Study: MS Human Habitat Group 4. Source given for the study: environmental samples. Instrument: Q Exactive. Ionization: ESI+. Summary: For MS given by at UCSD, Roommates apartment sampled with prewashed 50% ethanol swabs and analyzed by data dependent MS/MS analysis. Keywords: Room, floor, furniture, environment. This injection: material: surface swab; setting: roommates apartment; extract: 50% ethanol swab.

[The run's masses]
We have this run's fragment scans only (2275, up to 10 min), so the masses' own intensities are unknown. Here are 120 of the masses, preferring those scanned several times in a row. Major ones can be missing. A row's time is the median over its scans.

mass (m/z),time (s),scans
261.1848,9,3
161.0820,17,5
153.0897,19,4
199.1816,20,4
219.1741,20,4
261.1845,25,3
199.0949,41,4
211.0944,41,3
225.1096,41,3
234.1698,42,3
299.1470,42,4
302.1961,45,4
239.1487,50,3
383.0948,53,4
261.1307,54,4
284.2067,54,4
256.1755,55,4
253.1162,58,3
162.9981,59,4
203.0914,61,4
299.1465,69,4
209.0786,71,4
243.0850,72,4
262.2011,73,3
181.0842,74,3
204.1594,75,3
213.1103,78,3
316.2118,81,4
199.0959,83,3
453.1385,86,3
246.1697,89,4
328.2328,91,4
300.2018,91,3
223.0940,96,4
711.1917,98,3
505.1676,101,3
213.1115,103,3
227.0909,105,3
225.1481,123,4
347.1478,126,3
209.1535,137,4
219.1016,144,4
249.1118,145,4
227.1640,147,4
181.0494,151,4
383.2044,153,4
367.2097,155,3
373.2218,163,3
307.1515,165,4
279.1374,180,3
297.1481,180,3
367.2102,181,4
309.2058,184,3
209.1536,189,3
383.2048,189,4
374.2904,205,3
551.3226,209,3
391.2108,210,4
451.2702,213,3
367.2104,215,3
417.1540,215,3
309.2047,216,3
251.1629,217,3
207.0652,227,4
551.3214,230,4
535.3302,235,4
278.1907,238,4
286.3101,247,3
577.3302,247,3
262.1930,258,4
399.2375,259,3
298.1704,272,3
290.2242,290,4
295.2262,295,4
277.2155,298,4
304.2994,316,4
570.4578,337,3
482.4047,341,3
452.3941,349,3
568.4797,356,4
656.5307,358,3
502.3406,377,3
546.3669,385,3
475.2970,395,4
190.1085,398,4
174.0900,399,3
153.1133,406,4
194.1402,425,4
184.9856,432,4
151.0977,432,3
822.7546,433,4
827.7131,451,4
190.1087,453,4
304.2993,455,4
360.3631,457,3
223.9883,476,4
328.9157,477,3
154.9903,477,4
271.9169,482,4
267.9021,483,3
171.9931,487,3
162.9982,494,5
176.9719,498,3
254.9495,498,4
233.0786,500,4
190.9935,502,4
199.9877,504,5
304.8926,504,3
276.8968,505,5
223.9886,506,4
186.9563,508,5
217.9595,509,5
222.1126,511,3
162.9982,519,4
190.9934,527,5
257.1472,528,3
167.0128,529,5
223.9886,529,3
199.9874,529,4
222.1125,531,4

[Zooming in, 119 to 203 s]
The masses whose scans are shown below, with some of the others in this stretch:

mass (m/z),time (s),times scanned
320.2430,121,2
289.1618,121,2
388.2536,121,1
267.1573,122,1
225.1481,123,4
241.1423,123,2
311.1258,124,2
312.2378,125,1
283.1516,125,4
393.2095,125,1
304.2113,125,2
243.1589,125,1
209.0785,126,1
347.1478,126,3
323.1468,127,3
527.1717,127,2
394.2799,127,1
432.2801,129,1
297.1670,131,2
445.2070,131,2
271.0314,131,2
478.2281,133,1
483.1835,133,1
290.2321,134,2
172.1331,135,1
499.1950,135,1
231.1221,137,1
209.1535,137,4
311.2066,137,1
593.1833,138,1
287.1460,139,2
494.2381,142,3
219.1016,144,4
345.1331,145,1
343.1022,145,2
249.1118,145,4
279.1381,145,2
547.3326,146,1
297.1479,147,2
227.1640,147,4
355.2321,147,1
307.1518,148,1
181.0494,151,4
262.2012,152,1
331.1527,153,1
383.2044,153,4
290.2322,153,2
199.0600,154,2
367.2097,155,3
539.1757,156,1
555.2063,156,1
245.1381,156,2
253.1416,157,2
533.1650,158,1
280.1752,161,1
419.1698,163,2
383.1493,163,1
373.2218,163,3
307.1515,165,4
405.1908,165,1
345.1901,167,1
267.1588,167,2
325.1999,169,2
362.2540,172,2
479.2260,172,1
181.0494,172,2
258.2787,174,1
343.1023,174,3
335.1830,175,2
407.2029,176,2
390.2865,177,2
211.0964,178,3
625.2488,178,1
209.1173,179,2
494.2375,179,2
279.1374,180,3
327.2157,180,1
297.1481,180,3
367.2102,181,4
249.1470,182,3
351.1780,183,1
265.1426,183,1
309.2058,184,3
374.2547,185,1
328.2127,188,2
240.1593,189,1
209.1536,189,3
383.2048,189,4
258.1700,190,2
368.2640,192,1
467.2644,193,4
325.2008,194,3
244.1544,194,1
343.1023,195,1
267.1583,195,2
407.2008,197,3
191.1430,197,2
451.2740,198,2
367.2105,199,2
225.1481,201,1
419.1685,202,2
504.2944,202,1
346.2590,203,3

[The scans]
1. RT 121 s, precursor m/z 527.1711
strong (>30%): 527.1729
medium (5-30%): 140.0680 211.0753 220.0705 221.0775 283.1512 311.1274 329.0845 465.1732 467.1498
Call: Ion C22H32NaO13+, likely [M+Na]+ of C22H32O13; structure open.
Peak assignments:
527.1729: C22H32NaO13+ precursor
465.1732: C21H30NaO10+
329.0845: C12H18NaO9+
311.1274: C19H19O4+
283.1512: C13H24NaO5+
220.0705: C10H13NaO4+•
211.0753: C14H11O2+
Chance of each structure for C22H32O13 [M+Na]+:
COc1cc(CC(O)CO)ccc1OC1OC(COC(=O)CC(C)(O)CC(=O)O)C(O)C(O)C1O (in silico): 0.10
not listed: 0.90

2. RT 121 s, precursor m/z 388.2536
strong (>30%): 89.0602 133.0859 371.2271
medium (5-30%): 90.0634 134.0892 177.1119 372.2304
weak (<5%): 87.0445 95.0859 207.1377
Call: Likely Octaethylene glycol, OCCOCCOCCOCCOCCOCCOCCOCCO (C16H34O9, [M+NH4]+). Likely class: Organooxygen compounds.
Peak assignments:
371.2271: C16H35O9+
177.1119: C8H17O4+
133.0859: C6H13O3+
89.0602: C4H9O2+
87.0445: C4H7O2+
Chance of each structure for C16H34O9 [M+NH4]+:
Octaethylene glycol, OCCOCCOCCOCCOCCOCCOCCOCCO: 0.90
not listed: 0.10

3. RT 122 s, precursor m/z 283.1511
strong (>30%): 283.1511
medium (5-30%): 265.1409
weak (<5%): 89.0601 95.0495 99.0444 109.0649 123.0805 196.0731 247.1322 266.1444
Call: Ion C13H24NaO5+, likely [M+Na]+ of C13H24O5; structure open.
Peak assignments:
283.1511: C13H24NaO5+ precursor
265.1409: C13H22NaO4+
109.0649: C7H9O+
99.0444: C5H7O2+
95.0495: C6H7O+
89.0601: C4H9O2+

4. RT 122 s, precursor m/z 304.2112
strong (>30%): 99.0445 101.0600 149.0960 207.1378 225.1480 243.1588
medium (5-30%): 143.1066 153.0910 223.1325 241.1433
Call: Ion C15H30NO5+, likely [M+NH4]+ of C15H26O5; structure open. This scan alone may not settle the call.
Peak assignments:
243.1588: C13H23O4+
241.1433: C13H21O4+
225.1480: C13H21O3+
223.1325: C13H19O3+
207.1378: C13H19O2+
153.0910: C9H13O2+
149.0960: C10H13O+
143.1066: C8H15O2+
101.0600: C5H9O2+
99.0445: C5H7O2+

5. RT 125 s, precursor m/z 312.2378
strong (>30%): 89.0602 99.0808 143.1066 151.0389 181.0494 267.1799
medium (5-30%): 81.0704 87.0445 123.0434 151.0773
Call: Ion C14H34NO6+, likely [M+NH4]+ of C14H30O6; structure open. Likely class: Organooxygen compounds.
Peak assignments:
267.1799: C12H27O6+
143.1066: C8H15O2+
123.0434: C7H7O2+
99.0808: C6H11O+
89.0602: C4H9O2+
87.0445: C4H7O2+
81.0704: C6H9+

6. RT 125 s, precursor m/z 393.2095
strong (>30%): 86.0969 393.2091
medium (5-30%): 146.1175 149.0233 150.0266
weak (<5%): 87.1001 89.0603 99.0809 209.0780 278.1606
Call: Appears at about the same time as scan 2, and together they fit one molecule, C16H34O9, as [M+NH4]+ there and [M+Na]+ here. Without that clue: Small ions: 146.1175 C7H16NO2+, 86.0969 C5H12N+. Commonly read as 86.0969 (leucine or isoleucine immonium), though other structures fit. No formula scored well. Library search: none.

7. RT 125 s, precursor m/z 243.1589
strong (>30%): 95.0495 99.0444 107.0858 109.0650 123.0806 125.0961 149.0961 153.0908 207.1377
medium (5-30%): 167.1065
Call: The ion is C13H23O4+.
Peak assignments:
207.1377: C13H19O2+
167.1065: C10H15O2+
153.0908: C9H13O2+
149.0961: C10H13O+
109.0650: C7H9O+
107.0858: C8H11+
99.0444: C5H7O2+
95.0495: C6H7O+

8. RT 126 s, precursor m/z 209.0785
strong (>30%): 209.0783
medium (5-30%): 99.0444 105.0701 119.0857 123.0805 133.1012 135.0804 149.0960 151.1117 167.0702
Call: Small ions: 99.0444 C5H7O2+. No formula scored well. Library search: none.

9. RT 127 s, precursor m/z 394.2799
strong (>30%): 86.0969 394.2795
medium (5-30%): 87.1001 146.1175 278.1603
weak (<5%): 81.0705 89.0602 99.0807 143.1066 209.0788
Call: Tentative composition C19H40NO7+.
Peak assignments:
394.2795: C19H40NO7+ precursor
278.1603: C12H24NO6+
146.1175: C7H16NO2+
86.0969: C5H12N+

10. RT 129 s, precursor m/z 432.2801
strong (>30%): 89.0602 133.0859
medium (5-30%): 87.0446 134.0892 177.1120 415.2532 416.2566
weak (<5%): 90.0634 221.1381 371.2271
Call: Likely Nonaethylene glycol, OCCOCCOCCOCCOCCOCCOCCOCCOCCO (C18H38O10, [M+NH4]+). Likely class: Organooxygen compounds.
Peak assignments:
415.2532: C18H39O10+
177.1120: C8H17O4+
133.0859: C6H13O3+
89.0602: C4H9O2+
87.0446: C4H7O2+
Chance of each structure for C18H38O10 [M+NH4]+:
Nonaethylene glycol, OCCOCCOCCOCCOCCOCCOCCOCCOCCO: 0.88
not listed: 0.12

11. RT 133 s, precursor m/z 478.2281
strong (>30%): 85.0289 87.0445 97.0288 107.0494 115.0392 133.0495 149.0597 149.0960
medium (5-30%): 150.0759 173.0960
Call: Level 2: C21H32O11 | [M+NH4]+ | CC(CCc1ccc(O)cc1)OC1OC(COC2OCC(O)(CO)C2O)C(O)C(O)C1O Stereochemistry is not determined. (Lipids and lipid-like molecules > Fatty Acyls).
Peak assignments:
173.0960: C12H13O+
150.0759: C5H12NO4+
149.0960: C10H13O+
149.0597: C9H9O2+
133.0495: C5H9O4+
115.0392: C5H7O3+
107.0494: C7H7O+
97.0288: C5H5O2+
87.0445: C4H7O2+
85.0289: C4H5O2+

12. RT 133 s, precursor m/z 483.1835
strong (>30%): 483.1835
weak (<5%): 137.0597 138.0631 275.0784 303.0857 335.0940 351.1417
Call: Elutes with scan 11, and the two masses fit one molecule, C21H32O11, as [M+NH4]+ there and [M+Na]+ here. The ion is then C21H32NaO11+.
Peak assignments:
483.1835: C21H32NaO11+ precursor
351.1417: C16H24NaO7+
335.0940: C11H20NaO10+
137.0597: C8H9O2+

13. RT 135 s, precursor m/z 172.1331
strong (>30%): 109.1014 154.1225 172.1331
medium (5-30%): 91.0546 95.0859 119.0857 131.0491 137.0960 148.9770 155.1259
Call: The ion is C9H18NO2+.
Peak assignments:
172.1331: C9H18NO2+ precursor
154.1225: C9H16NO+
137.0960: C9H13O+
119.0857: C9H11+
109.1014: C8H13+
95.0859: C7H11+
91.0546: C7H7+

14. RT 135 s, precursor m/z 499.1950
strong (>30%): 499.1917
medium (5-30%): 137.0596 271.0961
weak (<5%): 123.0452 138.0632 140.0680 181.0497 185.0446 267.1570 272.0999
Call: Ion C25H32NaO9+, likely [M+Na]+ of C25H32O9; structure open.
Peak assignments:
499.1917: C25H32NaO9+ precursor
271.0961: C16H15O4+
267.1570: C13H24NaO4+
185.0446: C8H9O5+
181.0497: C9H9O4+
137.0596: C8H9O2+

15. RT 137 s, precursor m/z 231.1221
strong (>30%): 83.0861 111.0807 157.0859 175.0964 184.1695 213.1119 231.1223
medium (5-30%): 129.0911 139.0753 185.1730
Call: Tentative composition C11H19O5+.
Peak assignments:
231.1223: C11H19O5+ precursor
213.1119: C11H17O4+
175.0964: C8H15O4+
157.0859: C8H13O3+
139.0753: C8H11O2+
129.0911: C7H13O2+
111.0807: C7H11O+
83.0861: C6H11+

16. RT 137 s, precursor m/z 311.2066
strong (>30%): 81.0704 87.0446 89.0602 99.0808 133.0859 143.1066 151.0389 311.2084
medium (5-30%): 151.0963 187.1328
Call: Ion C14H31O7+, likely [M+H]+ of C14H30O7; structure open.
Peak assignments:
311.2084: C14H31O7+ precursor
151.0963: C6H15O4+
143.1066: C8H15O2+
133.0859: C6H13O3+
99.0808: C6H11O+
89.0602: C4H9O2+
87.0446: C4H7O2+
81.0704: C6H9+

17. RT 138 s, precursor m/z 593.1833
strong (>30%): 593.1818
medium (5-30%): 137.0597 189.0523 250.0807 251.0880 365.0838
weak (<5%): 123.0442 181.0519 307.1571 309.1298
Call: Ion C26H34NaO14+, likely [M+Na]+ of C26H34O14; structure open.
Peak assignments:
593.1818: C26H34NaO14+ precursor
365.0838: C15H18NaO9+
250.0807: C11H15NaO5+•
189.0523: C9H10NaO3+
137.0597: C8H9O2+
123.0442: C7H7O2+

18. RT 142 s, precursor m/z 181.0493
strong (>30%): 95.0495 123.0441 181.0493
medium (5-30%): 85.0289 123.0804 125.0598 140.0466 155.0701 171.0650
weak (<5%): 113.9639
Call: The ion is C9H9O4+. May be an in-source fragment.
Peak assignments:
181.0493: C9H9O4+ precursor
140.0466: C7H8O3+•
125.0598: C7H9O2+
123.0441: C7H7O2+
95.0495: C6H7O+
85.0289: C4H5O2+

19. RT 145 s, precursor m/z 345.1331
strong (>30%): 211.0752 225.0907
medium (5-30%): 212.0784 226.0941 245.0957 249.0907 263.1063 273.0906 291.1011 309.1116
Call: Ion C19H21O6+, likely [M+H]+ of C19H20O6; structure open.
Peak assignments:
309.1116: C19H17O4+
291.1011: C19H15O3+
273.0906: C19H13O2+
263.1063: C18H15O2+
249.0907: C17H13O2+
245.0957: C18H13O+
225.0907: C15H13O2+
211.0752: C14H11O2+
Chance of each structure for C19H20O6 [M+H]+:
carpinontriol B, O=C1CCc2ccc(O)c(c2)-c2cc(ccc2O)CC(O)C(O)C1O: 0.13
Carpinontriol A, O=C1CC(O)C(O)Cc2ccc(O)c(c2)-c2cc(ccc2O)CC1O: 0.11
O=C1CC(O)Cc2ccc(O)c(c2)-c2cc(ccc2O)CC(O)C1O: 0.04
not listed: 0.72

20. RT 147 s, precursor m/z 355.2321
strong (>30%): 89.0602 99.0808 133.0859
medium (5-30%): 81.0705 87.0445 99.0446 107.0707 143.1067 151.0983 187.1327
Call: Ion C16H35O8+, likely [M+H]+ of C16H34O8; structure open. Likely class: Organooxygen compounds.
Peak assignments:
187.1327: C10H19O3+
143.1067: C8H15O2+
133.0859: C6H13O3+
107.0707: C4H11O3+
99.0808: C6H11O+
99.0446: C5H7O2+
89.0602: C4H9O2+
87.0445: C4H7O2+
81.0705: C6H9+
Chance of each structure for C16H34O8 [M+H]+:
CCC(CO)(COCCOCCO)COCCOCCOCCO (in silico): 0.15
not listed: 0.85

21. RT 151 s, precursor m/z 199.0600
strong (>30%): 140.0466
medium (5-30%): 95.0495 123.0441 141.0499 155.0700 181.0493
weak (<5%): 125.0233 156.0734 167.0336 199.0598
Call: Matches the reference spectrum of Syringic acid. Formula C9H10O5, ion [M+H]+, structure COc1cc(C(=O)O)cc(OC)c1O. Belongs to Benzenoids / Benzene and substituted derivatives.
Peak assignments:
199.0598: C9H11O5+ precursor
181.0493: C9H9O4+
167.0336: C8H7O4+
155.0700: C8H11O3+
140.0466: C7H8O3+•
125.0233: C6H5O3+
123.0441: C7H7O2+
95.0495: C6H7O+

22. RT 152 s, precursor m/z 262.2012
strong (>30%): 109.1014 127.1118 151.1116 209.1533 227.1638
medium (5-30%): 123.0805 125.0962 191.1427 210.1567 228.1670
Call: Ion C13H28NO4+, likely [M+NH4]+ of C13H24O4; structure open.
Peak assignments:
227.1638: C13H23O3+
209.1533: C13H21O2+
191.1427: C13H19O+
151.1116: C10H15O+
127.1118: C8H15O+
109.1014: C8H13+
Chance of each structure for C13H24O4 [M+NH4]+:
CC(=O)CCC(O)C1(C)CCC(C(C)(C)O)O1: 0.11
not listed: 0.89

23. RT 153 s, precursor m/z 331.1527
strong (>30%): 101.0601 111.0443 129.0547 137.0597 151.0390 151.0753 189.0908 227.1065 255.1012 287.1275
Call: Ion C19H23O5+, likely [M+H]+ of C19H22O5; structure open.
Peak assignments:
287.1275: C17H19O4+
255.1012: C16H15O3+
227.1065: C15H15O2+
189.0908: C12H13O2+
151.0753: C9H11O2+
151.0390: C8H7O3+
137.0597: C8H9O2+
129.0547: C6H9O3+
111.0443: C6H7O2+
101.0601: C5H9O2+

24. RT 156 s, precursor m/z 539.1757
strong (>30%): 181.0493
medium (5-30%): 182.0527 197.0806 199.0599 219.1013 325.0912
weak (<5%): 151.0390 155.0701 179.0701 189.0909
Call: Ion C25H31O13+, likely [M+H]+ of C25H30O13; structure open.
Peak assignments:
325.0912: C15H17O8+
219.1013: C13H15O3+
199.0599: C9H11O5+
197.0806: C10H13O4+
181.0493: C9H9O4+
151.0390: C8H7O3+
Chance of each structure for C25H30O13 [M+H]+:
COc1cc(C(=O)CCO)ccc1OC1OC(COC(=O)c2cc(OC)c(O)c(OC)c2)C(O)C(O)C1O (in silico): 0.09
COc1cc(C(=O)CCOC2OC(COC(=O)c3cc(OC)c(O)c(OC)c3)C(O)C(O)C2O)ccc1O (in silico): 0.03
not listed: 0.88

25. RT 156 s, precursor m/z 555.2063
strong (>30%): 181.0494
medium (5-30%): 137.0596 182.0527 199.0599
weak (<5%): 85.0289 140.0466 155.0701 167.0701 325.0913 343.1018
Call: Ion C26H35O13+, likely [M+H]+ of C26H34O13; structure open. Likely class: Tannins.
Peak assignments:
325.0913: C15H17O8+
199.0599: C9H11O5+
181.0494: C9H9O4+
137.0596: C8H9O2+
Chance of each structure for C26H34O13 [M+H]+:
COc1cc(C(=O)OCC2OC(Oc3c(OC)cc(CCCO)cc3OC)C(O)C(O)C2O)cc(OC)c1O (in silico): 0.12
not listed: 0.88

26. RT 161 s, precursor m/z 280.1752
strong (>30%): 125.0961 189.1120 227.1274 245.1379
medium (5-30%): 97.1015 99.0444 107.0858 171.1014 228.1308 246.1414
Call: Ion C12H26NO6+, likely [M+NH4]+ of C12H22O6; structure open.
Peak assignments:
245.1379: C12H21O5+
227.1274: C12H19O4+
189.1120: C9H17O4+
171.1014: C9H15O3+
107.0858: C8H11+
99.0444: C5H7O2+
97.1015: C7H13+

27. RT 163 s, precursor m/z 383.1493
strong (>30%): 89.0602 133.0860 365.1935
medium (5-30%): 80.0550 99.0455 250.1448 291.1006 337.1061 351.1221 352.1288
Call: Ion C22H23O6+, likely [M+H]+ of C22H22O6; structure open.
Peak assignments:
351.1221: C21H19O5+
337.1061: C20H17O5+

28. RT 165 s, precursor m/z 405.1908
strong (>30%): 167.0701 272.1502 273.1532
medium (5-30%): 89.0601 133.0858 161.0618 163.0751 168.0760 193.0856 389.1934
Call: Tentative composition C22H29O7+.

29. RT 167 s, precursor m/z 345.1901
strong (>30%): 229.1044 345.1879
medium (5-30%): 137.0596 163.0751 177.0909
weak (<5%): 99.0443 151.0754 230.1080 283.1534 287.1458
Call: Small ions: 99.0443 C5H7O2+. No formula scored well. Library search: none.

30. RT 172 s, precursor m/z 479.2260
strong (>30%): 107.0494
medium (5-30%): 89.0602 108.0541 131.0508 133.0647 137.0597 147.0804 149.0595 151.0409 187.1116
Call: Tentatively OCC1OC(OC(CCc2ccc(O)cc2)CC(O)CCc2ccc(O)cc2)C(O)C(O)C1O or a related isomer (C25H34O9, [M+H]+).
Peak assignments:
187.1116: C13H15O+
149.0595: C9H9O2+
147.0804: C10H11O+
137.0597: C8H9O2+
133.0647: C9H9O+
107.0494: C7H7O+
89.0602: C4H9O2+
Chance of each structure for C25H34O9 [M+H]+:
OCC1OC(OC(CCc2ccc(O)cc2)CC(O)CCc2ccc(O)cc2)C(O)C(O)C1O: 0.19
not listed: 0.81

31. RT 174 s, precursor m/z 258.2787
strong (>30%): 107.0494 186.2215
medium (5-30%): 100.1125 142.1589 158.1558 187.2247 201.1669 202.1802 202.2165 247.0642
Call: Ranked ion formulas (unconfirmed): C16H36NO+ 0.50. If right, neutral C16H35NO, [M+H]+. Under C16H36NO+: assigned product ions: 202.2165 C12H28NO+, 186.2215 C12H28N+, 142.1589 C9H20N+, 100.1125 C6H14N+. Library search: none.

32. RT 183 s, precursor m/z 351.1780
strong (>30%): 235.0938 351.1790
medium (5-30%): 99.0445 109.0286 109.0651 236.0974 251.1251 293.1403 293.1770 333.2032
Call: Small ions: 109.0651 C7H9O+, 109.0286 C6H5O2+, 99.0445 C5H7O2+. No formula scored well. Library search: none.

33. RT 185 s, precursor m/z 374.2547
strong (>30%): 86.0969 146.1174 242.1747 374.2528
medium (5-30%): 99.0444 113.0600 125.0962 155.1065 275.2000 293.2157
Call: Tentative composition C19H36NO6+. This scan alone may not settle the call.
Peak assignments:
374.2528: C19H36NO6+ precursor
275.2000: C18H27O2+
242.1747: C13H24NO3+
155.1065: C9H15O2+
113.0600: C6H9O2+
99.0444: C5H7O2+

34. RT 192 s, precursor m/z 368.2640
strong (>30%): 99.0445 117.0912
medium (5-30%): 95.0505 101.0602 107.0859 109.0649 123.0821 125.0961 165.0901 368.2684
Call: Tentative composition C17H38NO7+. The call may need more than this one scan.
Peak assignments:
368.2684: C17H38NO7+ precursor
165.0901: C10H13O2+
117.0912: C6H13O2+
109.0649: C7H9O+
107.0859: C8H11+
101.0602: C5H9O2+
99.0445: C5H7O2+
Chance of each structure for C17H34O7 [M+NH4]+:
CCCCOCCOCCOCCOCCOCCC(=O)OCC: 0.20
CCCCCCOCCOCCOCCOCCOCC(=O)OC: 0.13
not listed: 0.67

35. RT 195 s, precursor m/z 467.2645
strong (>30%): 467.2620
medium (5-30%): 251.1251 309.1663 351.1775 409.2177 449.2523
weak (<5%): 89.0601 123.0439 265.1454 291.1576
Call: Small ions: 123.0439 C7H7O2+, 89.0601 C4H9O2+. Commonly read as 89.0601 (polyethylene glycol unit), though other structures fit. No formula scored well. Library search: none.

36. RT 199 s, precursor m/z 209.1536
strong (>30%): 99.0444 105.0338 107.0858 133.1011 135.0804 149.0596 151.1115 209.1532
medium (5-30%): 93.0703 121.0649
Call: Ion C13H21O2+, likely [M+H]+ of C13H20O2; structure open.
Peak assignments:
209.1532: C13H21O2+ precursor
151.1115: C10H15O+
135.0804: C9H11O+
133.1011: C10H13+
121.0649: C8H9O+
107.0858: C8H11+
105.0338: C7H5O+
99.0444: C5H7O2+
93.0703: C7H9+
Chance of each structure for C13H20O2 [M+H]+:
CC(=O)C=CC12OC1(C)CCCC2(C)C: 0.12
CC1=CC(=O)CC(C)(C)C1C=CC(C)O: 0.06
not listed: 0.82

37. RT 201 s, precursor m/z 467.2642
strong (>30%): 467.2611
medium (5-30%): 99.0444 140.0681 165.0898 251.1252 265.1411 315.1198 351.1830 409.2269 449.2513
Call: Small ions: 99.0444 C5H7O2+. No formula scored well. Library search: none.

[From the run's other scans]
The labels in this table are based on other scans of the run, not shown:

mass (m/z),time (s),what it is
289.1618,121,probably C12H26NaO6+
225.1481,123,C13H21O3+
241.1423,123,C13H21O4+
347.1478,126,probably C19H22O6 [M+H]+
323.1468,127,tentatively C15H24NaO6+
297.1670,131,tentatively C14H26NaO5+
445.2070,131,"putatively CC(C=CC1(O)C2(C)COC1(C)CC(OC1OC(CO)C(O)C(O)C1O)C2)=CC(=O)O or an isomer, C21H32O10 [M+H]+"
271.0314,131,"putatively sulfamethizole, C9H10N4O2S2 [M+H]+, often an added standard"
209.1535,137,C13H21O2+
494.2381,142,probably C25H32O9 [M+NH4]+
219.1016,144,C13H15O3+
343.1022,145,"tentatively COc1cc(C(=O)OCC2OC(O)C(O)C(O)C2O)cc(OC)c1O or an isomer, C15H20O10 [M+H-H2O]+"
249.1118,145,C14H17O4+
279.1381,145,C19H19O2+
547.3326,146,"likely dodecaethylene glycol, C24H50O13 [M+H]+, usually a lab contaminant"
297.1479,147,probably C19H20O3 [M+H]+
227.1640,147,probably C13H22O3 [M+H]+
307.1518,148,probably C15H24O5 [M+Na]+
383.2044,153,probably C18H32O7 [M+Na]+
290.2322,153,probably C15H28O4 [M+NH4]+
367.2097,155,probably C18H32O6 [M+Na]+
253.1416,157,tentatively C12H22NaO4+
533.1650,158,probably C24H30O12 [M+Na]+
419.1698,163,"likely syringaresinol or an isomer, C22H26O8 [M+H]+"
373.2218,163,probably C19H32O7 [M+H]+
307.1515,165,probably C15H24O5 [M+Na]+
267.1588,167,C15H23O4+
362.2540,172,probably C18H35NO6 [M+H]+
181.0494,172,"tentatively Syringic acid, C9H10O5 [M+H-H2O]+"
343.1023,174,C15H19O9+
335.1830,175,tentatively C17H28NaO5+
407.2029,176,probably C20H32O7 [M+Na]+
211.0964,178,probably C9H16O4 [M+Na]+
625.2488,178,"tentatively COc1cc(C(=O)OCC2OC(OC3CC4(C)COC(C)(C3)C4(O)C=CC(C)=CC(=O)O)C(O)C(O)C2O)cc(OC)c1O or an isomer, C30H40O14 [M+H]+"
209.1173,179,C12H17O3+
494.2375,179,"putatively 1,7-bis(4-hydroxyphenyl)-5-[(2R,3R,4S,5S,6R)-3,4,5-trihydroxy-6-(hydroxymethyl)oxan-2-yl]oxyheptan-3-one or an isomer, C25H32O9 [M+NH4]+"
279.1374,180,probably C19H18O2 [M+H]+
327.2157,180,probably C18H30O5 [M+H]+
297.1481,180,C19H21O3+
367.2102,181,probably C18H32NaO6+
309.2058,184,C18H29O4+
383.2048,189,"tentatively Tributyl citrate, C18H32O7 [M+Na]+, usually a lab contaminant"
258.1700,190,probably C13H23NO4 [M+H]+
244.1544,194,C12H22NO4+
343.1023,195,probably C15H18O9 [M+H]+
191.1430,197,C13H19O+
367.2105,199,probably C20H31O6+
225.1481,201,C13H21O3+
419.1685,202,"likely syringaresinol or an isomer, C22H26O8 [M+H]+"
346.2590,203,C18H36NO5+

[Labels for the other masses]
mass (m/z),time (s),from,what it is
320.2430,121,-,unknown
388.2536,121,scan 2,"likely Octaethylene glycol, C16H34O9 [M+NH4]+, usually a lab contaminant"
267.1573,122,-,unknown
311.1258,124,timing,probably [M+H-2H2O]+ of the molecule that gives 347.1478 (C19H22O6)
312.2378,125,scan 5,probably C14H30O6 [M+NH4]+
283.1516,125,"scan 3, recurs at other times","probably C13H24O5 [M+Na]+ (perhaps background, or a peak's tail)"
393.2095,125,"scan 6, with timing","probably [M+Na]+ of the molecule that gives 388.2536 (likely Octaethylene glycol), usually a lab contaminant"
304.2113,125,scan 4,probably C15H26O5 [M+NH4]+
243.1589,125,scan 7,C13H23O4+
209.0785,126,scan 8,unknown
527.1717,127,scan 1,probably C22H32O13 [M+Na]+
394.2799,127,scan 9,tentatively C19H40NO7+
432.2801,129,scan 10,"likely Nonaethylene glycol, C18H38O10 [M+NH4]+, usually a lab contaminant"
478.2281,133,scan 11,"putatively CC(CCc1ccc(O)cc1)OC1OC(COC2OCC(O)(CO)C2O)C(O)C(O)C1O or an isomer, C21H32O11 [M+NH4]+"
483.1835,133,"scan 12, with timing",probably [M+Na]+ of the molecule that gives 478.2281 (C21H32O11)
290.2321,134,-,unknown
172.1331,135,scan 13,C9H18NO2+
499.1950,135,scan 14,probably C25H32O9 [M+Na]+
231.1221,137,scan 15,tentatively C11H19O5+
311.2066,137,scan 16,probably C14H30O7 [M+H]+
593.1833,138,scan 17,probably C26H34O14 [M+Na]+
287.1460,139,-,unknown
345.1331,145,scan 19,probably C19H20O6 [M+H]+
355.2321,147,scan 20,probably C16H34O8 [M+H]+
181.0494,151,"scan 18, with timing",probably [M+H-H2O]+ of the molecule that gives 199.0600 (putatively Syringic acid)
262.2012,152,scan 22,probably C13H24O4 [M+NH4]+
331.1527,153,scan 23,probably C19H22O5 [M+H]+
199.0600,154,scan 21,"putatively Syringic acid, C9H10O5 [M+H]+"
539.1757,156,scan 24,probably C25H30O13 [M+H]+
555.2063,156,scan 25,probably C26H34O13 [M+H]+
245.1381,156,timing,probably [M+H-H2O]+ of the molecule that gives 280.1752 (C12H22O6)
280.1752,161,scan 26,probably C12H22O6 [M+NH4]+
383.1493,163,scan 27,probably C22H22O6 [M+H]+
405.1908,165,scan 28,tentatively C22H29O7+
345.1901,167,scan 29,unknown
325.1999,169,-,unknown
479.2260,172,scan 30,"tentatively OCC1OC(OC(CCc2ccc(O)cc2)CC(O)CCc2ccc(O)cc2)C(O)C(O)C1O or an isomer, C25H34O9 [M+H]+"
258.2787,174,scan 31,unknown
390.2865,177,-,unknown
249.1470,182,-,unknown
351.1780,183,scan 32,unknown
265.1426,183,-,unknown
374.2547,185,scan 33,tentatively C19H36NO6+
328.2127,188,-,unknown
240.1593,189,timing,probably [M+H-H2O]+ of the molecule that gives 258.1700 (C13H23NO4)
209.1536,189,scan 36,probably C13H20O2 [M+H]+
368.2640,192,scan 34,tentatively C17H38NO7+
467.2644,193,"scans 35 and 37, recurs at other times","unknown (perhaps background, or a peak's tail)"
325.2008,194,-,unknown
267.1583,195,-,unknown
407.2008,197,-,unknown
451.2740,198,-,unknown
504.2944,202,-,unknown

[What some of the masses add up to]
- At 121 s, 2 masses probably come from one molecule, likely Octaethylene glycol (C16H34O9), usually a lab contaminant: 388.2536 [M+NH4]+ and 393.2095 [M+Na]+.
- At 126 s, 2 masses probably come from one molecule, C19H22O6: 347.1478 [M+H]+ and 311.1258 [M+H-2H2O]+.
- At 133 s, 2 masses probably come from one molecule, putatively CC(CCc1ccc(O)cc1)OC1OC(COC2OCC(O)(CO)C2O)C(O)C(O)C1O or an isomer (C21H32O11): 478.2281 [M+NH4]+ and 483.1835 [M+Na]+.
- At 154 s, 2 masses probably come from one molecule, putatively Syringic acid (C9H10O5): 199.0600 [M+H]+ and 181.0494 [M+H-H2O]+.
- At 161 s, 2 masses probably come from one molecule, C12H22O6: 280.1752 [M+NH4]+ and 245.1381 [M+H-H2O]+.
- At 190 s, 2 masses probably come from one molecule, C13H23NO4: 258.1700 [M+H]+ and 240.1593 [M+H-H2O]+.